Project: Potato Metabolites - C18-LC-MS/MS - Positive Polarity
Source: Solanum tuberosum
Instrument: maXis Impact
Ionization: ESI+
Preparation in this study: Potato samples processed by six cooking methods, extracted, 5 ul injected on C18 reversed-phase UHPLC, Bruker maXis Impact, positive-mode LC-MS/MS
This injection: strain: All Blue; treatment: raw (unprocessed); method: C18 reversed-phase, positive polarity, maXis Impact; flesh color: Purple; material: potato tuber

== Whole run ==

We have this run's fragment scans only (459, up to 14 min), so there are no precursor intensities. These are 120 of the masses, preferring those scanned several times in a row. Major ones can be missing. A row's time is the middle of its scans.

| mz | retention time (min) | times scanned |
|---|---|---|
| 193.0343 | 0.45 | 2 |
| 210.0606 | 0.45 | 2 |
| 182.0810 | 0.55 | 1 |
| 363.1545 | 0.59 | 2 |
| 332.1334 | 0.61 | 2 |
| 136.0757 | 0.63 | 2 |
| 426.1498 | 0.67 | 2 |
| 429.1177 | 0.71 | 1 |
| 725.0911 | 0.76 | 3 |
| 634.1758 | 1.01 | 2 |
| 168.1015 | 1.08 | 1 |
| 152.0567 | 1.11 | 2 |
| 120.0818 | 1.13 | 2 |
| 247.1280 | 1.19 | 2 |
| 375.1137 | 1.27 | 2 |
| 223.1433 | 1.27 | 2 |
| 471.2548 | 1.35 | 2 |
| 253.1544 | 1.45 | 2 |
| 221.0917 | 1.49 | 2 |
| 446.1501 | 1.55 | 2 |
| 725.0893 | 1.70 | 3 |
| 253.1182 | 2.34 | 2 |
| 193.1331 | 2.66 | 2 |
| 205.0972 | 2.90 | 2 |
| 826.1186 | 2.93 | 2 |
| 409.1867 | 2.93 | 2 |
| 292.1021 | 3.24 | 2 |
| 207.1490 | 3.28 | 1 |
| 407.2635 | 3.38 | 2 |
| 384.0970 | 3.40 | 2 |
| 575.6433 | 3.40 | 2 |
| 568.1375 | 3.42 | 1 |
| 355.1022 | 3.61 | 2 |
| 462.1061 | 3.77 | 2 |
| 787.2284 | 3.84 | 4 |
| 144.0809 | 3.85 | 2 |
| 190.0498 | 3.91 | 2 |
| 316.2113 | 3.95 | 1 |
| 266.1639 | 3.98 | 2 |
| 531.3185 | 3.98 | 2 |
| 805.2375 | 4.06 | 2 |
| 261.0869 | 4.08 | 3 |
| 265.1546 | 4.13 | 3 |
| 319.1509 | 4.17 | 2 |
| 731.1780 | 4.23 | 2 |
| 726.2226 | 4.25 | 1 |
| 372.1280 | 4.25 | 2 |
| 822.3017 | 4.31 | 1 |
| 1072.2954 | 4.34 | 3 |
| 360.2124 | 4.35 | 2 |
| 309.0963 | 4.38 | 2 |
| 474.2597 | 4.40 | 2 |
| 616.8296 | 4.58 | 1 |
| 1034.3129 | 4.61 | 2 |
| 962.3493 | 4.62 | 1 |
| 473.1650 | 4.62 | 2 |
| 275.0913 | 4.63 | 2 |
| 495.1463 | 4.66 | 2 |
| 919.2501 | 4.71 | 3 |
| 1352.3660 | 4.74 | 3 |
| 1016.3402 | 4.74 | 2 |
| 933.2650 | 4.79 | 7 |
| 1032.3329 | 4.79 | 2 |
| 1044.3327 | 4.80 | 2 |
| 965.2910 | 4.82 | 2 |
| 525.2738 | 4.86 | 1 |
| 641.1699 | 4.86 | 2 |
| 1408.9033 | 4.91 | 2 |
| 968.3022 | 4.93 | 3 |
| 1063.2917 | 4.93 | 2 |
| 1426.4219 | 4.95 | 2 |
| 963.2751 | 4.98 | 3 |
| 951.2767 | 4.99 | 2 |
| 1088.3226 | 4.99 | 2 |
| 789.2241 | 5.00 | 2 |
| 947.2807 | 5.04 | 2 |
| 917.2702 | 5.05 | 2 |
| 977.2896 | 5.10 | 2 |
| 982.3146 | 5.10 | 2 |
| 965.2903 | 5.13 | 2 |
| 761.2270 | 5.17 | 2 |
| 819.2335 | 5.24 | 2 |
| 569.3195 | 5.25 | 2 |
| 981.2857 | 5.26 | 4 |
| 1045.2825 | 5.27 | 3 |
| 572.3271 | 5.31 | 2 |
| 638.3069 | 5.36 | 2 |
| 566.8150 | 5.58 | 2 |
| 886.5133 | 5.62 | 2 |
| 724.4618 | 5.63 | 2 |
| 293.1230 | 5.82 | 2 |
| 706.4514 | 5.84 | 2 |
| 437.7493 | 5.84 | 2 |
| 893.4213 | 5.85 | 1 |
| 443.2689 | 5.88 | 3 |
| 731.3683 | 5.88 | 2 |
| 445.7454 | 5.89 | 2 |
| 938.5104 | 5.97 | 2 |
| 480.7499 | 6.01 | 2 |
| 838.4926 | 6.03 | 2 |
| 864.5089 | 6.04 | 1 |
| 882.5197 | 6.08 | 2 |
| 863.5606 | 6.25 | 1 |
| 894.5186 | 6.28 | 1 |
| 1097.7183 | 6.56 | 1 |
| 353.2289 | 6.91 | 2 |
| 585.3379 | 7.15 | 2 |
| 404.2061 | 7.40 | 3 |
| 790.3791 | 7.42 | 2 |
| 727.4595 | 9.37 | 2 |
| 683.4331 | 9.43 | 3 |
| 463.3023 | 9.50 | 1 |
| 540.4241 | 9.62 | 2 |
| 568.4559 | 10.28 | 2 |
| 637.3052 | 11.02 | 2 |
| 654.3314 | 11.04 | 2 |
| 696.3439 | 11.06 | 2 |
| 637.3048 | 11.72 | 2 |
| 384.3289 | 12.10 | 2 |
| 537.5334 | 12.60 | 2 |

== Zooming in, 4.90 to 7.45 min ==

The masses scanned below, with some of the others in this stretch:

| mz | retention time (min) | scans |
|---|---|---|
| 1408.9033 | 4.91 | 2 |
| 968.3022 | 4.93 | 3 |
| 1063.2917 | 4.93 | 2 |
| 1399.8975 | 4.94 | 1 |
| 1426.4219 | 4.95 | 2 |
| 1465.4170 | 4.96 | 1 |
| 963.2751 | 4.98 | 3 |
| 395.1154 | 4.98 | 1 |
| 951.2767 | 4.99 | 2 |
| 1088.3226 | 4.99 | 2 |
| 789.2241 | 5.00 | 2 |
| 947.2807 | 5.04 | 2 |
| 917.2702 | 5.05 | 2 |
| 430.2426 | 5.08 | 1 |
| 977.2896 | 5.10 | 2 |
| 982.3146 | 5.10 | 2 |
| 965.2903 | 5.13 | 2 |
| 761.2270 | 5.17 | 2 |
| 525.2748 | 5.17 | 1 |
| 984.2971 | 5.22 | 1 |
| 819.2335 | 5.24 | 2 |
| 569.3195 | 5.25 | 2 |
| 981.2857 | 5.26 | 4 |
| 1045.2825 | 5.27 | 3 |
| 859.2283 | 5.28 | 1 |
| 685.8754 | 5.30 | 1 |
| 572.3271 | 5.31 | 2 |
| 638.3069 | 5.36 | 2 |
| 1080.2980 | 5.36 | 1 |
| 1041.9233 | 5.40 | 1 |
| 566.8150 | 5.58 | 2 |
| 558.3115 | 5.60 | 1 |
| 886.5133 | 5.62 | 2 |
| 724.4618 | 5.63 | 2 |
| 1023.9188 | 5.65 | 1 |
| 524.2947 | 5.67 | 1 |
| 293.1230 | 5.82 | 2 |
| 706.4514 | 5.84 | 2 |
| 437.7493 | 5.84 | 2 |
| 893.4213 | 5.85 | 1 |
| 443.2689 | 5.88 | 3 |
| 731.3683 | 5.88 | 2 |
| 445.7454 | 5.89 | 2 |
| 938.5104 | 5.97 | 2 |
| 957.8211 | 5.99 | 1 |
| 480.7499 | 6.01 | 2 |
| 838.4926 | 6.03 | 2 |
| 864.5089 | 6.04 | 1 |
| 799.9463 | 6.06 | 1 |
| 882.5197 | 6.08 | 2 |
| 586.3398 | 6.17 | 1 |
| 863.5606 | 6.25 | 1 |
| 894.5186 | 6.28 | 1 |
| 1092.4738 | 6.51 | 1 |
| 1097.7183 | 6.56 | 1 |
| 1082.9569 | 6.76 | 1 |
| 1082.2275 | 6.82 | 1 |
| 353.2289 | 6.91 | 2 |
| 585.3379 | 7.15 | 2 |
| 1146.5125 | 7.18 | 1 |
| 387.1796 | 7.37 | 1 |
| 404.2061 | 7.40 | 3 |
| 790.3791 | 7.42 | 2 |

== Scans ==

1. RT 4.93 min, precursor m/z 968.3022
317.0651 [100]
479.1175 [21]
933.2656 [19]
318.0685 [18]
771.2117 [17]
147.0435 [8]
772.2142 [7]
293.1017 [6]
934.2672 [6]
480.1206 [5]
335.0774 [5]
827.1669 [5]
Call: Ion formula probably C43H54NO24+.
Annotated peaks: 933.2656 C43H49O23+; 771.2117 C37H39O18+; 479.1175 C22H23O12+; 335.0774 C16H15O8+; 317.0651 C16H13O7+; 293.1017 C15H17O6+; 147.0435 C9H7O2+

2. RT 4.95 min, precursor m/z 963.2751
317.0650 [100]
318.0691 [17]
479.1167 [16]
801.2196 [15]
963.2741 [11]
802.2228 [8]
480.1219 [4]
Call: Tentatively COc1cc(C=CC(=O)OC2C(C)OC(OCC3OC(Oc4cc5c(OC6OC(CO)C(O)C(O)C6O)cc(O)cc5[o+]c4-c4cc(O)c(O)c(OC)c4)C(O)C(O)C3O)C(O)C2O)ccc1O or a related isomer (C44H51O24, [M]+).
Annotated peaks: 963.2741 precursor; 801.2196 C38H41O19+; 479.1167 C22H23O12+; 317.0650 C16H13O7+
Possible structures for C44H51O24 [M]+ (probability): 33% COc1cc(C=CC(=O)OC2C(C)OC(OCC3OC(Oc4cc5c(OC6OC(CO)C(O)C(O)C6O)cc(O)cc5[o+]c4-c4cc(O)c(O)c(OC)c4)C(O)C(O)C3O)C(O)C2O)ccc1O; 4% COc1ccc(C=CC(=O)OC2C(C)OC(OCC3OC(Oc4cc5c(OC6OC(CO)C(O)C(O)C6O)cc(O)cc5[o+]c4-c4cc(O)c(O)c(OC)c4)C(O)C(O)C3O)C(O)C2O)cc1O; 4% COc1cc(C=CC(=O)OC2C(O)C(C)OC(OC3C(CO)OC(Oc4cc5c(OC6OC(CO)C(O)C(O)C6O)cc(O)cc5[o+]c4-c4cc(O)c(O)c(OC)c4)C(O)C3O)C2O)ccc1O; 59% other

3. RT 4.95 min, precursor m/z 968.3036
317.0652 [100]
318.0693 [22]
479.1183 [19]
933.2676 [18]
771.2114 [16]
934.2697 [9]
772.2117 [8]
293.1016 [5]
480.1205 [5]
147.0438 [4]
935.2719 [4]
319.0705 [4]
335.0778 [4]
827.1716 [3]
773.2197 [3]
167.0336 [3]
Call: Ion formula probably C43H54NO24+.
Annotated peaks: 933.2676 C43H49O23+; 771.2114 C37H39O18+; 479.1183 C22H23O12+; 317.0652 C16H13O7+; 293.1016 C15H17O6+; 147.0438 C9H7O2+

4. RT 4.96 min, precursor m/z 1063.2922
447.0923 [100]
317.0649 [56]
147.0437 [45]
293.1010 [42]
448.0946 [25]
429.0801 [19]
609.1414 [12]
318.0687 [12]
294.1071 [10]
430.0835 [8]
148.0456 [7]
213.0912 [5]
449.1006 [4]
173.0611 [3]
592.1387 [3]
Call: Ion formula probably C48H55O27+.
Annotated peaks: 447.0923 C21H19O11+; 429.0801 C21H17O10+; 317.0649 C16H13O7+; 293.1010 C15H17O6+; 213.0912 C14H13O2+; 147.0437 C9H7O2+

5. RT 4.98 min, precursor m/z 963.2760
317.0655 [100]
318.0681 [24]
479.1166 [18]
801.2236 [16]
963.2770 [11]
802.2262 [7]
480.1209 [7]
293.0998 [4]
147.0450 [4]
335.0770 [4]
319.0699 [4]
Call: Tentatively COc1cc(C=CC(=O)OC2C(C)OC(OCC3OC(Oc4cc5c(OC6OC(CO)C(O)C(O)C6O)cc(O)cc5[o+]c4-c4cc(O)c(O)c(OC)c4)C(O)C(O)C3O)C(O)C2O)ccc1O or a related isomer (C44H51O24, [M]+).
Annotated peaks: 963.2770 precursor; 801.2236 C38H41O19+; 479.1166 C22H23O12+; 335.0770 C16H15O8+; 317.0655 C16H13O7+
Possible structures for C44H51O24 [M]+ (probability): 33% COc1cc(C=CC(=O)OC2C(C)OC(OCC3OC(Oc4cc5c(OC6OC(CO)C(O)C(O)C6O)cc(O)cc5[o+]c4-c4cc(O)c(O)c(OC)c4)C(O)C(O)C3O)C(O)C2O)ccc1O; 4% COc1ccc(C=CC(=O)OC2C(C)OC(OCC3OC(Oc4cc5c(OC6OC(CO)C(O)C(O)C6O)cc(O)cc5[o+]c4-c4cc(O)c(O)c(OC)c4)C(O)C(O)C3O)C(O)C2O)cc1O; 4% COc1cc(C=CC(=O)OC2C(O)C(C)OC(OC3C(CO)OC(Oc4cc5c(OC6OC(CO)C(O)C(O)C6O)cc(O)cc5[o+]c4-c4cc(O)c(O)c(OC)c4)C(O)C3O)C2O)ccc1O; 59% other

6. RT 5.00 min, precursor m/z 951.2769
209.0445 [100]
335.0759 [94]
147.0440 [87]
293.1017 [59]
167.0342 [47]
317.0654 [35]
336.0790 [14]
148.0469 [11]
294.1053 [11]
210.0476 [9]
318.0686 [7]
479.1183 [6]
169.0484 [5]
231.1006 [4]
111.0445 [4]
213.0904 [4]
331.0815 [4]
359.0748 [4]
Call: Ion formula probably C43H51O24+. Likely class: Flavonoids.
Annotated peaks: 479.1183 C22H23O12+; 335.0759 C16H15O8+; 317.0654 C16H13O7+; 293.1017 C15H17O6+; 231.1006 C14H15O3+; 209.0445 C10H9O5+; 169.0484 C8H9O4+; 167.0342 C8H7O4+; 147.0440 C9H7O2+; 111.0445 C6H7O2+

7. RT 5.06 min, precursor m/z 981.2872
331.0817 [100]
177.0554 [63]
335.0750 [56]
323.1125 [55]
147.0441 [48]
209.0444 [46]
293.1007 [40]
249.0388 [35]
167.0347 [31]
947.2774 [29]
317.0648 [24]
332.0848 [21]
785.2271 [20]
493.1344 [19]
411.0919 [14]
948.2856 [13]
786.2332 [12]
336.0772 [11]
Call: Ion formula probably C44H53O25+.
Annotated peaks: 786.2332 C38H42O18+•; 785.2271 C38H41O18+; 493.1344 C23H25O12+; 411.0919 C18H19O11+; 335.0750 C16H15O8+; 331.0817 C17H15O7+; 323.1125 C16H19O7+; 317.0648 C16H13O7+; 293.1007 C15H17O6+; 249.0388 C12H9O6+; 209.0444 C10H9O5+; 177.0554 C10H9O3+; 167.0347 C8H7O4+; 147.0441 C9H7O2+

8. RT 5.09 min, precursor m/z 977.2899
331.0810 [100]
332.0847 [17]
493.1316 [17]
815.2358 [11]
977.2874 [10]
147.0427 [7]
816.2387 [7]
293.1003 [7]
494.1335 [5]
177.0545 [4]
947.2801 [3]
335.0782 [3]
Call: Tentatively COc1cc(C=CC(=O)OC2C(C)OC(OCC3OC(Oc4cc5c(OC6OC(CO)C(O)C(O)C6O)cc(O)cc5[o+]c4-c4cc(OC)c(O)c(OC)c4)C(O)C(O)C3O)C(O)C2O)ccc1O or a related isomer (C45H53O24, [M]+). Likely class: Flavonoids.
Annotated peaks: 977.2874 precursor; 815.2358 C39H43O19+; 493.1316 C23H25O12+; 331.0810 C17H15O7+; 293.1003 C15H17O6+

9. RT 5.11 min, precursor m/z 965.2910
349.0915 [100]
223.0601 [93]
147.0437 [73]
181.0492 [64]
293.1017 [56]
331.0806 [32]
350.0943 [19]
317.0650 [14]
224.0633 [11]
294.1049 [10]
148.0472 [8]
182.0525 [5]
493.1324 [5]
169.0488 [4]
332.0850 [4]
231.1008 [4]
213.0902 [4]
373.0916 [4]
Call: Ion C44H53O24+, likely [M+H]+ of C44H52O24; structure open.
Annotated peaks: 493.1324 C23H25O12+; 349.0915 C17H17O8+; 331.0806 C17H15O7+; 317.0650 C16H13O7+; 293.1017 C15H17O6+; 231.1008 C14H15O3+; 223.0601 C11H11O5+; 181.0492 C9H9O4+; 169.0488 C8H9O4+; 147.0437 C9H7O2+

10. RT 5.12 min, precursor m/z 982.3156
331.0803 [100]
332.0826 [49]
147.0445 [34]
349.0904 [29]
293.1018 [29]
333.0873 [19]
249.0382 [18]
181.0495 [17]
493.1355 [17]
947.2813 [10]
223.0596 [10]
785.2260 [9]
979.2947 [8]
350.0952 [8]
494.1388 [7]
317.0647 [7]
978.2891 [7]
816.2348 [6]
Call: Elutes with scan 9, and together they fit one molecule, C44H52O24, as [M+H]+ there and [M+NH4]+ here. The ion is then C44H56NO24+.
Annotated peaks: 947.2813 C44H51O23+; 816.2348 C38H42NO19+; 785.2260 C38H41O18+; 493.1355 C23H25O12+; 349.0904 C17H17O8+; 331.0803 C17H15O7+; 317.0647 C16H13O7+; 293.1018 C15H17O6+; 249.0382 C12H9O6+; 223.0596 C11H11O5+; 181.0495 C9H9O4+; 147.0445 C9H7O2+

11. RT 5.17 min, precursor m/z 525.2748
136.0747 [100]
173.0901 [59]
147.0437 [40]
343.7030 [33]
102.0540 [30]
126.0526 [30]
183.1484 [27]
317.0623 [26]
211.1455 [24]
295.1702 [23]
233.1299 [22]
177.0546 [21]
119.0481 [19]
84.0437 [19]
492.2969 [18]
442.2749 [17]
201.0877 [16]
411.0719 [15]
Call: Fragments with one fitting formula: 102.0540 C4H8NO2+, 84.0437 C4H6NO+.

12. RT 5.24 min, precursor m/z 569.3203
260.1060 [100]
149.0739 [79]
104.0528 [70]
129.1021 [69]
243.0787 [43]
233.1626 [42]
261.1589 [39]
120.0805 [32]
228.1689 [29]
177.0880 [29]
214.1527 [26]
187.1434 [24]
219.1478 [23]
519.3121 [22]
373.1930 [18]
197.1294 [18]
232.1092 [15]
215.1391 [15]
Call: Fragments with one fitting formula: 120.0805 C8H10N+.

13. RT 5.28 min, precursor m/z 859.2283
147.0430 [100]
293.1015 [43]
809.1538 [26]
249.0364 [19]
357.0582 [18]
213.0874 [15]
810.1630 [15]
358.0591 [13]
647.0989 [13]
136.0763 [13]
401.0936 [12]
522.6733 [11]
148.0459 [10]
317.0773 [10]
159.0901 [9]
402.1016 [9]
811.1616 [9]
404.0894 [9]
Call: Fragments with one fitting formula: 136.0763 C8H10NO+.

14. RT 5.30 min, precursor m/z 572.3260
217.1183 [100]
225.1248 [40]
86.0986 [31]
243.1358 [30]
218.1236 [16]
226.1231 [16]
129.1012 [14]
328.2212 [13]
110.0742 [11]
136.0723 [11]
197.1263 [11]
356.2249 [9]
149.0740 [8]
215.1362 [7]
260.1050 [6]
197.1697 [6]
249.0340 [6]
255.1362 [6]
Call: Ion C26H46N5O9+, likely [M+H]+ of C26H45N5O9; structure open.
Annotated peaks: 328.2212 C16H30N3O4+; 243.1358 C14H17N3O+•; 226.1231 C15H16NO+; 225.1248 C14H15N3+•; 217.1183 C9H17N2O4+; 197.1263 C8H15N5O+•; 136.0723 C3H10N3O3+

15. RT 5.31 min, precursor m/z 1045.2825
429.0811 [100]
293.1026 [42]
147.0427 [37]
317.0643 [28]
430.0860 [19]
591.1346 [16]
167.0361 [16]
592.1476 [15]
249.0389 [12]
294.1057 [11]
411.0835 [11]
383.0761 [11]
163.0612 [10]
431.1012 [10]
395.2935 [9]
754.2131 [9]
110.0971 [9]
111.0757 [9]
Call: Ion formula probably C48H53O26+. A better scan would help confirm this.
Annotated peaks: 592.1476 C20H32O20+•; 591.1346 C27H27O15+; 431.1012 C14H23O15+; 429.0811 C21H17O10+; 395.2935 C27H39O2+; 383.0761 C20H15O8+; 317.0643 C16H13O7+; 293.1026 C15H17O6+; 249.0389 C12H9O6+

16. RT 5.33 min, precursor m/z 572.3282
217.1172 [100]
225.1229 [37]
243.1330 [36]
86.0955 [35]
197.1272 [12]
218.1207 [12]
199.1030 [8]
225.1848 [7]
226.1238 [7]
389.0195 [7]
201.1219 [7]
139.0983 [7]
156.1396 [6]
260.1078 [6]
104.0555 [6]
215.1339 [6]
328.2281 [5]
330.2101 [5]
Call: Ion C26H46N5O9+, likely [M+H]+ of C26H45N5O9; structure open.
Annotated peaks: 328.2281 C21H30NO2+; 243.1330 C11H19N2O4+; 225.1848 C14H25O2+; 225.1229 C11H17N2O3+; 217.1172 C9H17N2O4+; 199.1030 C4H15N4O5+; 139.0983 C6H11N4+; 86.0955 C5H12N+

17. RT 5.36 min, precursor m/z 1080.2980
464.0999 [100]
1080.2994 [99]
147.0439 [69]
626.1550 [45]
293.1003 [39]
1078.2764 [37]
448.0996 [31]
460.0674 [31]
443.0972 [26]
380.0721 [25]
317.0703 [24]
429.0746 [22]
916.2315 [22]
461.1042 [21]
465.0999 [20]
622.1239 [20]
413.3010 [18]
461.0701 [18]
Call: Not annotated.

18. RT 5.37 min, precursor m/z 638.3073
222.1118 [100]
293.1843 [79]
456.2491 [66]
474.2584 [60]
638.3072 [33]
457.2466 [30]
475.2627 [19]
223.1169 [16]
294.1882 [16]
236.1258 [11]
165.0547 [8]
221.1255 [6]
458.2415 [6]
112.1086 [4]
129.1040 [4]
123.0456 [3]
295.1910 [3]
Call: [M+H]+ of C34H43N3O9; best candidate, uncertain: O=C(CCc1ccc(O)c(O)c1)NCCCCN(CCCNC(=O)CCc1ccc(O)c(O)c1)C(=O)CCc1ccc(O)c(O)c1.
Annotated peaks: 638.3072 precursor; 474.2584 C25H36N3O6+; 458.2415 C28H32N3O3+; 457.2466 C29H33N2O3+; 456.2491 C25H34N3O5+; 293.1843 C16H25N2O3+; 222.1118 C12H16NO3+; 165.0547 C9H9O3+
Possible structures for C34H43N3O9 [M+H]+ (probability): 58% O=C(CCc1ccc(O)c(O)c1)NCCCCN(CCCNC(=O)CCc1ccc(O)c(O)c1)C(=O)CCc1ccc(O)c(O)c1; 42% other

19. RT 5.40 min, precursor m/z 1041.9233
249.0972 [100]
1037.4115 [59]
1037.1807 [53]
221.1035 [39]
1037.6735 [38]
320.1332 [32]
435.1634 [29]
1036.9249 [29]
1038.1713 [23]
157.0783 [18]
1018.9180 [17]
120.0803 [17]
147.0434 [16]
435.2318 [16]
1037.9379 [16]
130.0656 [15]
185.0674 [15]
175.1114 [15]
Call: Fragments with one fitting formula: 130.0656 C9H8N+, 120.0803 C8H10N+.

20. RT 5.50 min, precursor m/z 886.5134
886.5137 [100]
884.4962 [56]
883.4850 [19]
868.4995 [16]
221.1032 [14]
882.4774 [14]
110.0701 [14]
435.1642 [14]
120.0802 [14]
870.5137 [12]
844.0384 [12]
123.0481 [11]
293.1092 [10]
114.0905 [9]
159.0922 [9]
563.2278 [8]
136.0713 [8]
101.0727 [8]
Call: Mass differences fit H2O to 868.4995. Fragments with one fitting formula: 120.0802 C8H10N+.

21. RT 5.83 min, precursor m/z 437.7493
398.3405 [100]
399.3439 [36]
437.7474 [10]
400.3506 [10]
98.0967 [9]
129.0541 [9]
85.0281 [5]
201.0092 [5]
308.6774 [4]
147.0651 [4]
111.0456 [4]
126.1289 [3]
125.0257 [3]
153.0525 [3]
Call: Fragments with one fitting formula: 98.0967 C6H12N+, 85.0281 C4H5O2+.

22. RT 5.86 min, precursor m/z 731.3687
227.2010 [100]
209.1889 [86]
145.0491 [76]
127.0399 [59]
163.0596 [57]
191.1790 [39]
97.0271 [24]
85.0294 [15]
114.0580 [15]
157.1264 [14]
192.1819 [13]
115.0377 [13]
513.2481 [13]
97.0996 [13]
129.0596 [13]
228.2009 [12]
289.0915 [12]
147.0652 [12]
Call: No confident match or formula.

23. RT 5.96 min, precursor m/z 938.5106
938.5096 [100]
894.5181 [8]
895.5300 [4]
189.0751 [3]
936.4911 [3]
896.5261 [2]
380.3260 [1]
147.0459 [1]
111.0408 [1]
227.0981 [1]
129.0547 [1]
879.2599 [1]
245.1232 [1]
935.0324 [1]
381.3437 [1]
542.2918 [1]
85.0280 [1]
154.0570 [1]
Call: Mass differences fit CO2 to 894.5181. Fragments with one fitting formula: 129.0547 C6H9O3+, 85.0280 C4H5O2+.

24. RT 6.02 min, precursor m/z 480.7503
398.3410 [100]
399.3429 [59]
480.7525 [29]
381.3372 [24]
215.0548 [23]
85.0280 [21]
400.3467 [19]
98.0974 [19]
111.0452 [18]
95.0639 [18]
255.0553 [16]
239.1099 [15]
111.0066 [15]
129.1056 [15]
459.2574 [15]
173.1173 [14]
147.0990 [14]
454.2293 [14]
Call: Fragments with one fitting formula: 173.1173 C9H17O3+, 85.0280 C4H5O2+.

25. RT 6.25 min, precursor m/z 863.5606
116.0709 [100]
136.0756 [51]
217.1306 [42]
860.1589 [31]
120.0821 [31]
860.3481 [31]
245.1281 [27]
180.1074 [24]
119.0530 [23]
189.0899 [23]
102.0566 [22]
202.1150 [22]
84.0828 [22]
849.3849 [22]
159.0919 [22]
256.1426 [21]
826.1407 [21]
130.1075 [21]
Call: Fragments with one fitting formula: 159.0919 C10H11N2+, 136.0756 C8H10NO+, 116.0709 C5H10NO2+.

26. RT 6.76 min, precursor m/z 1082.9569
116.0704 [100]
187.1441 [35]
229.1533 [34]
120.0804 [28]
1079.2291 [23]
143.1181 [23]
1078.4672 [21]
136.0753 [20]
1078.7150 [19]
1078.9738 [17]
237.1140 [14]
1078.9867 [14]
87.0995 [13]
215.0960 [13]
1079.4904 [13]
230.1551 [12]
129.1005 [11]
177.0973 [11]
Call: Fragments with one fitting formula: 143.1181 C7H15N2O+, 120.0804 C8H10N+, 116.0704 C5H10NO2+.

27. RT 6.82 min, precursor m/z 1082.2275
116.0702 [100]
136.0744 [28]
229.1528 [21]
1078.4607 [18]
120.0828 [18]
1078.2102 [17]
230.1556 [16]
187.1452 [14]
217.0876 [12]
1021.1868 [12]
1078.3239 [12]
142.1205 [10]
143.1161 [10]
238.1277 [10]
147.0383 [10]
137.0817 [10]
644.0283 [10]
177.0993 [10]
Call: Fragments with one fitting formula: 116.0702 C5H10NO2+.

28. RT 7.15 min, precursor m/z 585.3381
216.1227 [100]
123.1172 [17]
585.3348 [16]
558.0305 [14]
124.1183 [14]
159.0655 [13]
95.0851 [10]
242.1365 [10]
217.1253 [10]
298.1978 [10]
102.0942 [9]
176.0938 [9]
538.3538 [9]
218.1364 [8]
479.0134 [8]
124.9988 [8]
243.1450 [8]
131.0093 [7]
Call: Fragments with one fitting formula: 123.1172 C9H15+, 95.0851 C7H11+.

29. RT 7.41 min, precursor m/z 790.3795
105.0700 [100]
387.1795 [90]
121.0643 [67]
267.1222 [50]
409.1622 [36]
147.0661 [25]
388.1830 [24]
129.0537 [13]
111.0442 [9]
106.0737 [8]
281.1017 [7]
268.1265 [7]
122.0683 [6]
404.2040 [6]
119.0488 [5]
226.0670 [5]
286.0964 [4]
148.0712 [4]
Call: Ion C44H56NO12+, likely [2M+NH4]+ of C22H26O6; structure open. Another ion of the same compound would help confirm this.
Annotated peaks: 409.1622 C24H25O6+; 387.1795 C22H27O6+; 281.1017 C14H17O6+; 267.1222 C14H19O5+; 129.0537 C6H9O3+; 121.0643 C8H9O+; 119.0488 C8H7O+; 111.0442 C6H7O2+; 105.0700 C8H9+

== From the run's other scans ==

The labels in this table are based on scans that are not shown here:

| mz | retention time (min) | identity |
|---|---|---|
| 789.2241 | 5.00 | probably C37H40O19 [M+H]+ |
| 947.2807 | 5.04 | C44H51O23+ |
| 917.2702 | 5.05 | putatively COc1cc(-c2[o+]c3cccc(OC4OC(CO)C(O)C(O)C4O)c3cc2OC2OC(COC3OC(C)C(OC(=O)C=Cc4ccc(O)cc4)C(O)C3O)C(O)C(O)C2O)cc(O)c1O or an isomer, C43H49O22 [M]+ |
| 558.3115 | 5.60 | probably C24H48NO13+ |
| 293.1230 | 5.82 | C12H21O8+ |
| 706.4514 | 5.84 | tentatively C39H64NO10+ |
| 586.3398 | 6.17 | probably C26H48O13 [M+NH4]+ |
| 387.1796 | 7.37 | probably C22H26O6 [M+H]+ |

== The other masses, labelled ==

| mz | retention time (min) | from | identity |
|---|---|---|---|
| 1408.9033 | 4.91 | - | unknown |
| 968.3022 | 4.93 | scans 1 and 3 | tentatively C43H54NO24+ |
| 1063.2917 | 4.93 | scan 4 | tentatively C48H55O27+ |
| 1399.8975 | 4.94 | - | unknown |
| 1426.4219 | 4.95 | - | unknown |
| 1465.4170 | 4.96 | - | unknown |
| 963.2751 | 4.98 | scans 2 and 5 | tentatively COc1cc(C=CC(=O)OC2C(C)OC(OCC3OC(Oc4cc5c(OC6OC(CO)C(O)C(O)C6O)cc(O)cc5[o+]c4-c4cc(O)c(O)c(OC)c4)C(O)C(O)C3O)C(O)C2O)ccc1O or an isomer, C44H51O24 [M]+ |
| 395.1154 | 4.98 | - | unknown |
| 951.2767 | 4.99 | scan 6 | tentatively C43H51O24+ |
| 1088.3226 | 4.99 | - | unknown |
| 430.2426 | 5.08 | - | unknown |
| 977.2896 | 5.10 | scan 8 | tentatively COc1cc(C=CC(=O)OC2C(C)OC(OCC3OC(Oc4cc5c(OC6OC(CO)C(O)C(O)C6O)cc(O)cc5[o+]c4-c4cc(OC)c(O)c(OC)c4)C(O)C(O)C3O)C(O)C2O)ccc1O or an isomer, C45H53O24 [M]+ |
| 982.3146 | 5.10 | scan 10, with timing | probably [M+NH4]+ of the molecule that gives 965.2903 (C44H52O24) |
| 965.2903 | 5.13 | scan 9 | probably C44H52O24 [M+H]+ |
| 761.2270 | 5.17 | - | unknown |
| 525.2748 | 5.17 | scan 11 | unknown |
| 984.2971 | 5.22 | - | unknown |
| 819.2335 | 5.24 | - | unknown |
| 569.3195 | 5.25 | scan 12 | unknown |
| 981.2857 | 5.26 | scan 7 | tentatively C44H53O25+ |
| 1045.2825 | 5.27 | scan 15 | tentatively C48H53O26+ |
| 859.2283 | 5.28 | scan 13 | unknown |
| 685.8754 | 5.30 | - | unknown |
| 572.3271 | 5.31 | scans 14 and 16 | probably C26H45N5O9 [M+H]+ |
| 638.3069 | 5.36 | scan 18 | tentatively O=C(CCc1ccc(O)c(O)c1)NCCCCN(CCCNC(=O)CCc1ccc(O)c(O)c1)C(=O)CCc1ccc(O)c(O)c1, C34H43N3O9 [M+H]+ |
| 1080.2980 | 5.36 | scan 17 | unknown |
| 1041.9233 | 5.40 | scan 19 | unknown |
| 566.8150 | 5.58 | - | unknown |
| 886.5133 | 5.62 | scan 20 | unknown |
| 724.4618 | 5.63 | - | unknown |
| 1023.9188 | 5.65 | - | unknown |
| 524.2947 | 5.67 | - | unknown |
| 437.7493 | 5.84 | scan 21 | unknown |
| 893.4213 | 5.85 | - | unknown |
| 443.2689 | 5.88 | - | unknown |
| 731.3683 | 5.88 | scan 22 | unknown |
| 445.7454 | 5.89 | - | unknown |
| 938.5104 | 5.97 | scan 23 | unknown |
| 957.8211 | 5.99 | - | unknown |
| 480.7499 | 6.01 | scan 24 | unknown |
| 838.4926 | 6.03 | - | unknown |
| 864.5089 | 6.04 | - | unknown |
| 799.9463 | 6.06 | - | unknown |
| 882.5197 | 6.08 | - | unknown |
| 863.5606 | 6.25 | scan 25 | unknown |
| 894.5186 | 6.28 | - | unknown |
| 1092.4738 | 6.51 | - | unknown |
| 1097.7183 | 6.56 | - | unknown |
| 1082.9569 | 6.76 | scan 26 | unknown |
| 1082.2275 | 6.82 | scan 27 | unknown |
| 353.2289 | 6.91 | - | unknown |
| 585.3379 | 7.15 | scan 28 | unknown |
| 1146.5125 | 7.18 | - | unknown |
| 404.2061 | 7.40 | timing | probably [M+NH4]+ of the molecule that gives 387.1796 (C22H26O6) |
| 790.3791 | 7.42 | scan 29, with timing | probably [2M+NH4]+ of the molecule that gives 387.1796 (C22H26O6) |

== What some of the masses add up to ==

- At 5.13 min, 2 masses probably come from one molecule, C44H52O24: 965.2903 [M+H]+ and 982.3146 [M+NH4]+.
- At 7.37 min, 3 masses probably come from one molecule, C22H26O6: 387.1796 [M+H]+, 404.2061 [M+NH4]+ and 790.3791 [2M+NH4]+.